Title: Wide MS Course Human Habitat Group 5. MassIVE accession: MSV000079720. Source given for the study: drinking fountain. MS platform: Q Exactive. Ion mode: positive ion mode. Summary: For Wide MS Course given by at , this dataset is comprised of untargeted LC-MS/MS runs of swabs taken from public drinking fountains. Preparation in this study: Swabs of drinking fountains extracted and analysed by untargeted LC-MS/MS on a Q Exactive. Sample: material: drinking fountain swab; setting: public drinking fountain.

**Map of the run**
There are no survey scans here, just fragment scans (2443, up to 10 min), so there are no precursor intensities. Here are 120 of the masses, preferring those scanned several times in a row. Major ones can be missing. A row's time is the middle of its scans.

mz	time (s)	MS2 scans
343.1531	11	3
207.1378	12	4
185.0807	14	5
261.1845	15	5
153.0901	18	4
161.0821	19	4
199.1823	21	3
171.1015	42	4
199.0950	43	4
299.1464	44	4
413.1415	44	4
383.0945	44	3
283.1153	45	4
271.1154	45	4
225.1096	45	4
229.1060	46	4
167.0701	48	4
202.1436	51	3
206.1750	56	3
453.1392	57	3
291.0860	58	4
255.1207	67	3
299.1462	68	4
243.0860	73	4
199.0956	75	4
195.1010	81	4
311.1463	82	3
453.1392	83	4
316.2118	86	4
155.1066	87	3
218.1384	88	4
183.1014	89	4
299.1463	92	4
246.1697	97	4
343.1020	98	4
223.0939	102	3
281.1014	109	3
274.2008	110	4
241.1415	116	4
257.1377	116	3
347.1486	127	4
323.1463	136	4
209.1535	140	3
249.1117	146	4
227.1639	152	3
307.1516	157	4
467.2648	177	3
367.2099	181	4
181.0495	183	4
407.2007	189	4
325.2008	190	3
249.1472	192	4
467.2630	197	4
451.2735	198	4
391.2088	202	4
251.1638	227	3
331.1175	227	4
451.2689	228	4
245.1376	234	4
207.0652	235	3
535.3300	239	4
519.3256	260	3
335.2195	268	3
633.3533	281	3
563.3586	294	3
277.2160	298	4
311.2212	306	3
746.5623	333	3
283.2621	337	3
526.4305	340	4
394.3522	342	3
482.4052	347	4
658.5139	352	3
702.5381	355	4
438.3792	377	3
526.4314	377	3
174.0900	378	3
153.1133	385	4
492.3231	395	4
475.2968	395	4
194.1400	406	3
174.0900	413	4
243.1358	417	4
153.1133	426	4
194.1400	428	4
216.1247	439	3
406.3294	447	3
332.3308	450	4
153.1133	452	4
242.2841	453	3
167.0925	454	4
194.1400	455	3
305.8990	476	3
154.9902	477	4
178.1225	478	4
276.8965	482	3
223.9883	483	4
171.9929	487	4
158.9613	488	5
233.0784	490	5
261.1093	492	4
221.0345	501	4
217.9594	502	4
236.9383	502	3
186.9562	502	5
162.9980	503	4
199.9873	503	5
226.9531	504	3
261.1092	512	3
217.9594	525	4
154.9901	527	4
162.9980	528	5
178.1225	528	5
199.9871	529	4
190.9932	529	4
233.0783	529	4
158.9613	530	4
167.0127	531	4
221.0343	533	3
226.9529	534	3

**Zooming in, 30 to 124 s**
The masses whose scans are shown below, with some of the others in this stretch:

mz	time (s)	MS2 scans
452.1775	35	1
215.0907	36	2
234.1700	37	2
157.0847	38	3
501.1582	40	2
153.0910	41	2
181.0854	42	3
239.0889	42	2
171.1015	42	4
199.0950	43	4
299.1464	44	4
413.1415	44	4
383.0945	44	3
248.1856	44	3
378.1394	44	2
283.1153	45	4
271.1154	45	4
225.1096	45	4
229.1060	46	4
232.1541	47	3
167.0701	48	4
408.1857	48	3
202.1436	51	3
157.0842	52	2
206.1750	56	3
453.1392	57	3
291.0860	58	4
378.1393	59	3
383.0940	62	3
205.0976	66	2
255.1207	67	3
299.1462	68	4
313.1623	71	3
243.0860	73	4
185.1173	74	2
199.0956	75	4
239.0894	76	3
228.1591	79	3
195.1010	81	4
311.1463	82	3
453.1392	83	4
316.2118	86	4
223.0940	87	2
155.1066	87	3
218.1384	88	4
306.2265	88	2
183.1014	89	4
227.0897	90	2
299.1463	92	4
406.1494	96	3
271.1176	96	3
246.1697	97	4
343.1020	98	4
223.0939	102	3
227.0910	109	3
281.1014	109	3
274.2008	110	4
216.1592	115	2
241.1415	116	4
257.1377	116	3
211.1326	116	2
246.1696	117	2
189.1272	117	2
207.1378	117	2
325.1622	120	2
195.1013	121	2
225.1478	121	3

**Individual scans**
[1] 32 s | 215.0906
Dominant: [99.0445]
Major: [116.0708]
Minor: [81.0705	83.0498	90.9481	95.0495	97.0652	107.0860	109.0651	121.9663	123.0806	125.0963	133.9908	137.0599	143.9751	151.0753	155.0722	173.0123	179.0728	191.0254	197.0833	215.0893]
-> Tentative composition C10H15O5+. Another ion of the same compound would help confirm this.
Annotated peaks:
215.0893: precursor
151.0753: C9H11O2+
137.0599: C8H9O2+
109.0651: C7H9O+
107.0860: C8H11+
99.0445: C5H7O2+
97.0652: C6H9O+
95.0495: C6H7O+
83.0498: C5H7O+
81.0705: C6H9+

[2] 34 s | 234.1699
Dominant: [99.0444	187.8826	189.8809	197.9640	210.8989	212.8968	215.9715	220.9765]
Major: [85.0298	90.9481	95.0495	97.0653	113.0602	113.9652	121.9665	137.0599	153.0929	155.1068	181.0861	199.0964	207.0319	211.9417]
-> Tentative composition C11H24NO4+. This scan alone may not settle the call. Some main peaks are unassigned, so the spectrum may be mixed.

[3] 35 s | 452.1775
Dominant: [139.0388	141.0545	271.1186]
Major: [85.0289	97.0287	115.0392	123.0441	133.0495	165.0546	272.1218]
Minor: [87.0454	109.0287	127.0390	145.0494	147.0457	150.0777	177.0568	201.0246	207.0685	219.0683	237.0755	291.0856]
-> Tentatively COc1cc(OC2OC(COC3OCC(O)(CO)C3O)C(O)C(O)C2O)ccc1O or a related isomer (C18H26O12, [M+NH4]+).
Annotated peaks:
291.0856: C15H15O6+
271.1186: C13H19O6+
237.0755: C12H13O5+
219.0683: C15H9NO+•
177.0568: C13H7N+•
165.0546: C9H9O3+
145.0494: C6H9O4+
141.0545: C7H9O3+
139.0388: C7H7O3+
133.0495: C5H9O4+
127.0390: C6H7O3+
123.0441: C7H7O2+
115.0392: C5H7O3+
109.0287: C6H5O2+
97.0287: C5H5O2+
85.0289: C4H5O2+

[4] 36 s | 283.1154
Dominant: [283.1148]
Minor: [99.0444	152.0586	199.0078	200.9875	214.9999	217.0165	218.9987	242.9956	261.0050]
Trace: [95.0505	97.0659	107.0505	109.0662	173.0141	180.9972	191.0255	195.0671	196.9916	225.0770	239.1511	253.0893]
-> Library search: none. Formula: undetermined. Small ions: 99.0444 C5H7O2+.

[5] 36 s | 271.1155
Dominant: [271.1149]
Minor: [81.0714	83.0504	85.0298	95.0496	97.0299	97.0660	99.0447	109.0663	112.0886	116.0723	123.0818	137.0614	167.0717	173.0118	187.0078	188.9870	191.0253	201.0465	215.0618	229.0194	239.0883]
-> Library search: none. Formula: undetermined. Small ions: 99.0447 C5H7O2+, 95.0496 C6H7O+.

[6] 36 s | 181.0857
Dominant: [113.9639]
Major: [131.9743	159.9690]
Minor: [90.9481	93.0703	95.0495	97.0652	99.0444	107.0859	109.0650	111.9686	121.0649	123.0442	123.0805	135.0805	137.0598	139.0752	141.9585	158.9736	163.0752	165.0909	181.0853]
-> Tentative composition C10H13O3+. Some main peaks are unassigned, so the spectrum may be mixed.

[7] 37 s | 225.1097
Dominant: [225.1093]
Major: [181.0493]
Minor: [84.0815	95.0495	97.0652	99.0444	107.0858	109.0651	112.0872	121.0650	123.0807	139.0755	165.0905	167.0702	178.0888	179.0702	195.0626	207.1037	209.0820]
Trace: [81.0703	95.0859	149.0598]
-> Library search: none. Formula: undetermined. Small ions: 99.0444 C5H7O2+, 97.0652 C6H9O+, 95.0859 C7H11+, 81.0703 C6H9+.

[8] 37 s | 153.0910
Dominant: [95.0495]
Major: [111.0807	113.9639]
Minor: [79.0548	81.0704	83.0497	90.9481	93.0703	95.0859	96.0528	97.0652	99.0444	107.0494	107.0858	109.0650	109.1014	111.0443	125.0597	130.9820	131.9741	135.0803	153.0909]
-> C9H13O2+; most likely C9H12O2 as [M+H]+. No structure assigned.
Annotated peaks:
125.0597: C7H9O2+
111.0807: C7H11O+
111.0443: C6H7O2+
109.1014: C8H13+
109.0650: C7H9O+
107.0858: C8H11+
107.0494: C7H7O+
99.0444: C5H7O2+
97.0652: C6H9O+
95.0859: C7H11+
95.0495: C6H7O+
93.0703: C7H9+
83.0497: C5H7O+
81.0704: C6H9+
79.0548: C6H7+

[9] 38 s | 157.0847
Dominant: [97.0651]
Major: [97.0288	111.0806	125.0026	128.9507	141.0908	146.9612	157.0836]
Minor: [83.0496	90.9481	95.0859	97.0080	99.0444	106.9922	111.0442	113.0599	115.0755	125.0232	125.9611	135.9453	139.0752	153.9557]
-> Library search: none. Formula: undetermined. Losses from the precursor: H2O to 139.0752, C2H2O to 115.0755, CH2O2 to 111.0806, C2H6O to 111.0442. Small ions: 111.0806 C7H11O+, 111.0442 C6H7O2+, 99.0444 C5H7O2+, 97.0651 C6H9O+, 97.0288 C5H5O2+, 95.0859 C7H11+, 83.0496 C5H7O+.

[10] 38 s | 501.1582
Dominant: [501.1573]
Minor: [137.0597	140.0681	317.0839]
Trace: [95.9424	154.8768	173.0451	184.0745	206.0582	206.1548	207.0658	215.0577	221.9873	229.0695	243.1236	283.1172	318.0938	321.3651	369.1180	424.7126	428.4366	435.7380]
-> Tentatively COc1cc(OC)c(OC2OC(COC3OCC(O)(CO)C3O)C(O)C(O)C2O)c(OC)c1 or a related isomer (C20H30O13, [M+Na]+). Class: Organooxygen compounds.
Annotated peaks:
501.1573: precursor
317.0839: C11H18NaO9+
283.1172: C14H19O6+
243.1236: C12H19O5+
207.0658: C11H11O4+
206.0582: C11H10O4+•
173.0451: C7H9O5+
137.0597: C8H9O2+

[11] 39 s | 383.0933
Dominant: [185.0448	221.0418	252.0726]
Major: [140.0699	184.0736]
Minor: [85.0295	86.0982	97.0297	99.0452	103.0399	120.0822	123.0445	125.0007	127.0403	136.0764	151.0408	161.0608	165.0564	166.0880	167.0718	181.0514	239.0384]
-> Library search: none. Formula: undetermined. Losses from the precursor: C6H10O5 to 221.0418. Small ions: 136.0764 C8H10NO+, 123.0445 C7H7O2+, 103.0399 C4H7O3+.

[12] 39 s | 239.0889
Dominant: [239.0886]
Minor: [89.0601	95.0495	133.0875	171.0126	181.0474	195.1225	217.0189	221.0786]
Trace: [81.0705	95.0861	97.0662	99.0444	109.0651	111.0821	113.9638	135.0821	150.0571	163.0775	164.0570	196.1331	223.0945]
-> Ion formula C10H16NaO5+; adduct and structure open. This scan alone may not settle the call.

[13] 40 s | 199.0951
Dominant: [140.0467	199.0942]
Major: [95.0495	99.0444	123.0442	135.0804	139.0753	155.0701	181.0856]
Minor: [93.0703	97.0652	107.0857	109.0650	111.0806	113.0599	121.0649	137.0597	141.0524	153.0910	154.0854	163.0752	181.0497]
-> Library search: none. Candidate ion formulas, none certain: C10H15O4+ 0.89. If right, neutral C10H14O4, [M+H]+. Under C10H15O4+: assigned ions: 181.0856 C10H13O3+, 163.0752 C10H11O2+, 155.0701 C8H11O3+, 139.0753 C8H11O2+, 137.0597 C8H9O2+, 123.0442 C7H7O2+, 121.0649 C8H9O+, 113.0599 C6H9O2+, 111.0806 C7H11O+, 109.0650 C7H9O+, 107.0857 C8H11+, 99.0444 C5H7O2+, 97.0652 C6H9O+, 95.0495 C6H7O+, 93.0703 C7H9+. Losses from the precursor: H2O to 181.0856, 2 H2O to 163.0752, C2H4O2 to 139.0753.

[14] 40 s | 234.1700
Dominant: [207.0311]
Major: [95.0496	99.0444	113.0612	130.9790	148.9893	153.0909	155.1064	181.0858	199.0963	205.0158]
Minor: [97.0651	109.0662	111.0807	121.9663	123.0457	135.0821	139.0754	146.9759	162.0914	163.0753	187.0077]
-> C11H24NO4+; most likely C11H20O4 as [M+NH4]+. No structure assigned. Some main peaks are unassigned, so the spectrum may be mixed.

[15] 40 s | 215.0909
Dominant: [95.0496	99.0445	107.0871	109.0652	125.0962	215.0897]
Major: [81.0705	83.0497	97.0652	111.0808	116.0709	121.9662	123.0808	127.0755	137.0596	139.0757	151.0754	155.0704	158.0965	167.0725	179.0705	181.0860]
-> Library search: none. Formula: undetermined. Losses from the precursor: 2 H2O to 179.0705, C2H4O2 to 155.0704, CH2O2 + H2O to 151.0754, C5H8O4 to 83.0497. Small ions: 111.0808 C7H11O+, 109.0652 C7H9O+, 99.0445 C5H7O2+, 97.0652 C6H9O+, 95.0496 C6H7O+, 83.0497 C5H7O+, 81.0705 C6H9+.

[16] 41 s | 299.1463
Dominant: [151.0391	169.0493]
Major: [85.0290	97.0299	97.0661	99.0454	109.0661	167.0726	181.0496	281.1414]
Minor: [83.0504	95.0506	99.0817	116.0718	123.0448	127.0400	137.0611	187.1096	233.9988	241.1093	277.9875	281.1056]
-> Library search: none. Formula: undetermined. Small ions: 85.0290 C4H5O2+.

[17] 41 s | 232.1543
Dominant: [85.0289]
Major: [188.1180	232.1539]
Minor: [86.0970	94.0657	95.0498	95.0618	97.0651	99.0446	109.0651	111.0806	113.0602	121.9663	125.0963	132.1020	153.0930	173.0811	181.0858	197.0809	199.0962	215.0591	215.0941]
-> Tentative composition C11H22NO4+.
Annotated peaks:
232.1539: precursor
173.0811: C8H13O4+
132.1020: C6H14NO2+
113.0602: C6H9O2+
111.0806: C7H11O+
109.0651: C7H9O+
99.0446: C5H7O2+
97.0651: C6H9O+
95.0498: C6H7O+
94.0657: C6H8N+
86.0970: C5H12N+
85.0289: C4H5O2+

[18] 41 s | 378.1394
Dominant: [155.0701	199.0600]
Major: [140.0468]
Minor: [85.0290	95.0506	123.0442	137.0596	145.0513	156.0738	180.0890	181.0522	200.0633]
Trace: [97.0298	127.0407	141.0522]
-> [M+NH4]+ of C15H20O10: Glucosyringic acid, COc1cc(C(=O)O)cc(OC)c1OC1OC(CO)C(O)C(O)C1O, or an isomer much like it.
Annotated peaks:
199.0600: C9H11O5+
181.0522: C12H7NO+•
155.0701: C8H11O3+
140.0468: C7H8O3+•
137.0596: C8H9O2+
123.0442: C7H7O2+
85.0290: C4H5O2+
Candidates for C15H20O10 [M+NH4]+, with the chance of each:
Glucosyringic acid, COc1cc(C(=O)O)cc(OC)c1OC1OC(CO)C(O)C(O)C1O: 0.40
Benzoic acid + 1O, 2MeO, O-Hex, COc1cc(C(=O)OC2OC(CO)C(O)C(O)C2O)cc(OC)c1O: 0.12
other: 0.48

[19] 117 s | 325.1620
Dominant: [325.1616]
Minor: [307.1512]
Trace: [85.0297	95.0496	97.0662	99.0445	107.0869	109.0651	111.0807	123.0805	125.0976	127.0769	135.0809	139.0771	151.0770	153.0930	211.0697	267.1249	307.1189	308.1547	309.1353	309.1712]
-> Ion formula C15H26NaO6+; adduct and structure open.
Annotated peaks:
325.1616: precursor
307.1512: C15H24NaO5+
111.0807: C7H11O+
109.0651: C7H9O+
99.0445: C5H7O2+
95.0496: C6H7O+

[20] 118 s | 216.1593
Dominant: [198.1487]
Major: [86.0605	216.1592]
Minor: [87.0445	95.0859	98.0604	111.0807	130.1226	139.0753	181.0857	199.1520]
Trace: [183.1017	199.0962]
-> C11H22NO3+; most likely C11H21NO3 as [M+H]+. No structure assigned.
Annotated peaks:
216.1592: precursor
198.1487: C11H20NO2+
139.0753: C8H11O2+
130.1226: C7H16NO+
111.0807: C7H11O+
98.0604: C5H8NO+
95.0859: C7H11+
87.0445: C4H7O2+
86.0605: C4H8NO+

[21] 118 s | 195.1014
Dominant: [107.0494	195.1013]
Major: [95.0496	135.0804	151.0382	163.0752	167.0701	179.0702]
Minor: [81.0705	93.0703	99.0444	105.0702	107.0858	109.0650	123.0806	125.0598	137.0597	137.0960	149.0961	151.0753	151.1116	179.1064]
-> Ion formula C11H15O3+; adduct and structure open.
Annotated peaks:
195.1013: precursor
179.0702: C10H11O3+
167.0701: C9H11O3+
163.0752: C10H11O2+
151.1116: C10H15O+
151.0753: C9H11O2+
151.0382: C8H7O3+
137.0960: C9H13O+
137.0597: C8H9O2+
125.0598: C7H9O2+
109.0650: C7H9O+
107.0858: C8H11+
107.0494: C7H7O+
105.0702: C8H9+
99.0444: C5H7O2+
95.0496: C6H7O+
93.0703: C7H9+
81.0705: C6H9+

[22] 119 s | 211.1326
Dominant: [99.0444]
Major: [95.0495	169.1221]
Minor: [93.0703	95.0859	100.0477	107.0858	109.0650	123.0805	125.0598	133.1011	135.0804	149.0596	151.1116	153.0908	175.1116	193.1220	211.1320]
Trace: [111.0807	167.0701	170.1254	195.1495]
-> Ion formula C12H19O3+; adduct and structure open.
Annotated peaks:
211.1320: precursor
193.1220: C12H17O2+
175.1116: C12H15O+
169.1221: C10H17O2+
167.0701: C9H11O3+
151.1116: C10H15O+
149.0596: C9H9O2+
125.0598: C7H9O2+
111.0807: C7H11O+
109.0650: C7H9O+
107.0858: C8H11+
99.0444: C5H7O2+
95.0859: C7H11+
95.0495: C6H7O+
93.0703: C7H9+

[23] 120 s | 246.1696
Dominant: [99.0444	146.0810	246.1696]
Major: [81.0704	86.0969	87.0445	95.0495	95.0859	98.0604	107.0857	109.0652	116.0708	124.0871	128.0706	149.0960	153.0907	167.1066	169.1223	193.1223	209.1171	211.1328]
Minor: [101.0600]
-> Ion formula C12H24NO4+; adduct and structure open.
Annotated peaks:
246.1696: precursor
211.1328: C12H19O3+
193.1223: C12H17O2+
169.1223: C10H17O2+
167.1066: C10H15O2+
146.0810: C6H12NO3+
128.0706: C6H10NO2+
116.0708: C5H10NO2+
109.0652: C7H9O+
107.0857: C8H11+
101.0600: C5H9O2+
99.0444: C5H7O2+
98.0604: C5H8NO+
95.0859: C7H11+
95.0495: C6H7O+
87.0445: C4H7O2+
86.0969: C5H12N+
81.0704: C6H9+

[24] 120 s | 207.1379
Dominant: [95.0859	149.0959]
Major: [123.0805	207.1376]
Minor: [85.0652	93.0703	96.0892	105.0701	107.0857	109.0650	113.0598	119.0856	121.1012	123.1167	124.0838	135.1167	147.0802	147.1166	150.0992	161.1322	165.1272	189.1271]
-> Ion formula C13H19O2+; adduct and structure open.
Annotated peaks:
207.1376: precursor
189.1271: C13H17O+
165.1272: C11H17O+
161.1322: C12H17+
147.1166: C11H15+
147.0802: C10H11O+
135.1167: C10H15+
123.1167: C9H15+
119.0856: C9H11+
113.0598: C6H9O2+
109.0650: C7H9O+
107.0857: C8H11+
105.0701: C8H9+
95.0859: C7H11+
93.0703: C7H9+
85.0652: C5H9O+

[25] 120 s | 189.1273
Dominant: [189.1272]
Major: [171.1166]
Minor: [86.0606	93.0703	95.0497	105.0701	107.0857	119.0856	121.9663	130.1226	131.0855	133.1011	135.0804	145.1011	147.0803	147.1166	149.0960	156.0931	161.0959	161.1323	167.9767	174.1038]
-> Ion formula C13H17O+; adduct and structure open.
Annotated peaks:
189.1272: precursor
174.1038: C12H14O+•
171.1166: C13H15+
161.1323: C12H17+
161.0959: C11H13O+
156.0931: C12H12+•
147.1166: C11H15+
147.0803: C10H11O+
145.1011: C11H13+
131.0855: C10H11+
119.0856: C9H11+
107.0857: C8H11+
105.0701: C8H9+
95.0497: C6H7O+
93.0703: C7H9+

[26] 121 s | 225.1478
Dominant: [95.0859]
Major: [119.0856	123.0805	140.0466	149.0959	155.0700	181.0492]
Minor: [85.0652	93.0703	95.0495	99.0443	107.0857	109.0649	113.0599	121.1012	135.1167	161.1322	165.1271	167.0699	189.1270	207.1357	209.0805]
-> C13H21O3+; most likely C13H20O3 as [M+H]+. No structure assigned.
Annotated peaks:
189.1270: C13H17O+
167.0699: C9H11O3+
165.1271: C11H17O+
161.1322: C12H17+
155.0700: C8H11O3+
140.0466: C7H8O3+•
135.1167: C10H15+
119.0856: C9H11+
113.0599: C6H9O2+
109.0649: C7H9O+
107.0857: C8H11+
99.0443: C5H7O2+
95.0859: C7H11+
95.0495: C6H7O+
93.0703: C7H9+
85.0652: C5H9O+

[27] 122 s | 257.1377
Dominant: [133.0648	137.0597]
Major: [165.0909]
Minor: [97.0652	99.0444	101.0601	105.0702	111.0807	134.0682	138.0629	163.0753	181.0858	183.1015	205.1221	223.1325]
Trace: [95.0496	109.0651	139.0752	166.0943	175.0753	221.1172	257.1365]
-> C13H21O5+; most likely C13H20O5 as [M+H]+. No structure assigned.
Annotated peaks:
257.1365: precursor
221.1172: C13H17O3+
183.1015: C10H15O3+
181.0858: C10H13O3+
175.0753: C11H11O2+
165.0909: C10H13O2+
163.0753: C10H11O2+
139.0752: C8H11O2+
137.0597: C8H9O2+
133.0648: C9H9O+
111.0807: C7H11O+
109.0651: C7H9O+
105.0702: C8H9+
101.0601: C5H9O2+
99.0444: C5H7O2+
97.0652: C6H9O+
95.0496: C6H7O+
Candidates for C13H20O5 [M+H]+, with the chance of each:
2-[4-(3-Hydroxypropyl)-2-methoxyphenoxy]-1,3-propanediol, COc1cc(CCCO)ccc1OC(CO)CO: 0.18
other: 0.82

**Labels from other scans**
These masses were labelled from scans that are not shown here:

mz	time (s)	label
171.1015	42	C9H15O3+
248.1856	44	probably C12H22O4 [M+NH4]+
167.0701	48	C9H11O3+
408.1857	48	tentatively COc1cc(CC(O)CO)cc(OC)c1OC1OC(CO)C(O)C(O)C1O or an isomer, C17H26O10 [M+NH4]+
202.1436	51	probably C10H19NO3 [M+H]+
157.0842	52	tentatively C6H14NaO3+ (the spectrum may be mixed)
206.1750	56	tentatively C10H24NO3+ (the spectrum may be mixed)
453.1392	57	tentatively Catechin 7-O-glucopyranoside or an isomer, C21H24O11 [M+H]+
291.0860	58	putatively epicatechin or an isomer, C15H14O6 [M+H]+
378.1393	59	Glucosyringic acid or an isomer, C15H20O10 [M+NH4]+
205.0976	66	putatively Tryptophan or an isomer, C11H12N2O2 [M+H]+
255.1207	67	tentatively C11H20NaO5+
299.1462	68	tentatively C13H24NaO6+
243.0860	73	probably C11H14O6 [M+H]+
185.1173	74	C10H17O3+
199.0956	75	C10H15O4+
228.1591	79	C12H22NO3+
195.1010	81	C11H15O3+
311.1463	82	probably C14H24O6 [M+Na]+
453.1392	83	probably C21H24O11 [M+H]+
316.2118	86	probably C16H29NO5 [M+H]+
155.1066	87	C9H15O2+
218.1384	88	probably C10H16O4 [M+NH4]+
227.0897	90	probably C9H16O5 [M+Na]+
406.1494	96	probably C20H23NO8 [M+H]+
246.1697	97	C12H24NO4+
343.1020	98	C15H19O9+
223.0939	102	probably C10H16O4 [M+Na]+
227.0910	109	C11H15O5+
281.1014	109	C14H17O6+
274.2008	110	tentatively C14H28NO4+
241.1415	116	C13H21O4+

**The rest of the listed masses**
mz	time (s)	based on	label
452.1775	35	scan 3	tentatively COc1cc(OC2OC(COC3OCC(O)(CO)C3O)C(O)C(O)C2O)ccc1O or an isomer, C18H26O12 [M+NH4]+
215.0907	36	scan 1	tentatively C10H15O5+
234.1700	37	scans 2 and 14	probably C11H20O4 [M+NH4]+ (the spectrum may be mixed)
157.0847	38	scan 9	not assigned
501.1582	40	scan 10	tentatively COc1cc(OC)c(OC2OC(COC3OCC(O)(CO)C3O)C(O)C(O)C2O)c(OC)c1 or an isomer, C20H30O13 [M+Na]+
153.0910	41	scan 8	probably C9H12O2 [M+H]+
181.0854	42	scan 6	tentatively C10H13O3+ (the spectrum may be mixed)
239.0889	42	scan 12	probably C10H16NaO5+
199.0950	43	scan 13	not assigned
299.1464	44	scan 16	not assigned
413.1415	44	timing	probably [M+Na]+ of the molecule that gives 408.1857 (tentatively COc1cc(CC(O)CO)cc(OC)c1OC1OC(CO)C(O)C(O)C1O or an isomer)
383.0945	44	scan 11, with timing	probably [M+Na]+ of the molecule that gives 378.1394 (Glucosyringic acid or an isomer)
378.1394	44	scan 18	Glucosyringic acid or an isomer, C15H20O10 [M+NH4]+
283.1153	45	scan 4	not assigned
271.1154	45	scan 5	not assigned
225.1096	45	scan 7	not assigned
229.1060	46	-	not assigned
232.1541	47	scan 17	tentatively C11H22NO4+
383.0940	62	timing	probably [M+Na]+ of the molecule that gives 378.1393 (Glucosyringic acid or an isomer)
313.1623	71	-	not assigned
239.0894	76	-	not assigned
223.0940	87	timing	probably [M+Na]+ of the molecule that gives 218.1384 (C10H16O4)
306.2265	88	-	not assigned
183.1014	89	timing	probably [M+H-H2O]+ of the molecule that gives 218.1384 (C10H16O4)
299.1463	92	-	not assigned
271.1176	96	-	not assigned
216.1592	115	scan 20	probably C11H21NO3 [M+H]+
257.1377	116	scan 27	probably C13H20O5 [M+H]+
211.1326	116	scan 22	C12H19O3+
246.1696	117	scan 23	C12H24NO4+
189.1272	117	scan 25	C13H17O+
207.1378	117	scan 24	C13H19O2+
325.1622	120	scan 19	C15H26NaO6+
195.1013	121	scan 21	C11H15O3+
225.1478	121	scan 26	probably C13H20O3 [M+H]+

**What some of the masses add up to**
- At 44 s, 2 masses probably come from one molecule, Glucosyringic acid or an isomer (C15H20O10): 378.1394 [M+NH4]+ and 383.0945 [M+Na]+.
- At 48 s, 2 masses probably come from one molecule, tentatively COc1cc(CC(O)CO)cc(OC)c1OC1OC(CO)C(O)C(O)C1O or an isomer (C17H26O10): 408.1857 [M+NH4]+ and 413.1415 [M+Na]+.
- At 59 s, 2 masses probably come from one molecule, Glucosyringic acid or an isomer (C15H20O10): 378.1393 [M+NH4]+ and 383.0940 [M+Na]+.
- At 88 s, 3 masses probably come from one molecule, C10H16O4: 218.1384 [M+NH4]+, 223.0940 [M+Na]+ and 183.1014 [M+H-H2O]+.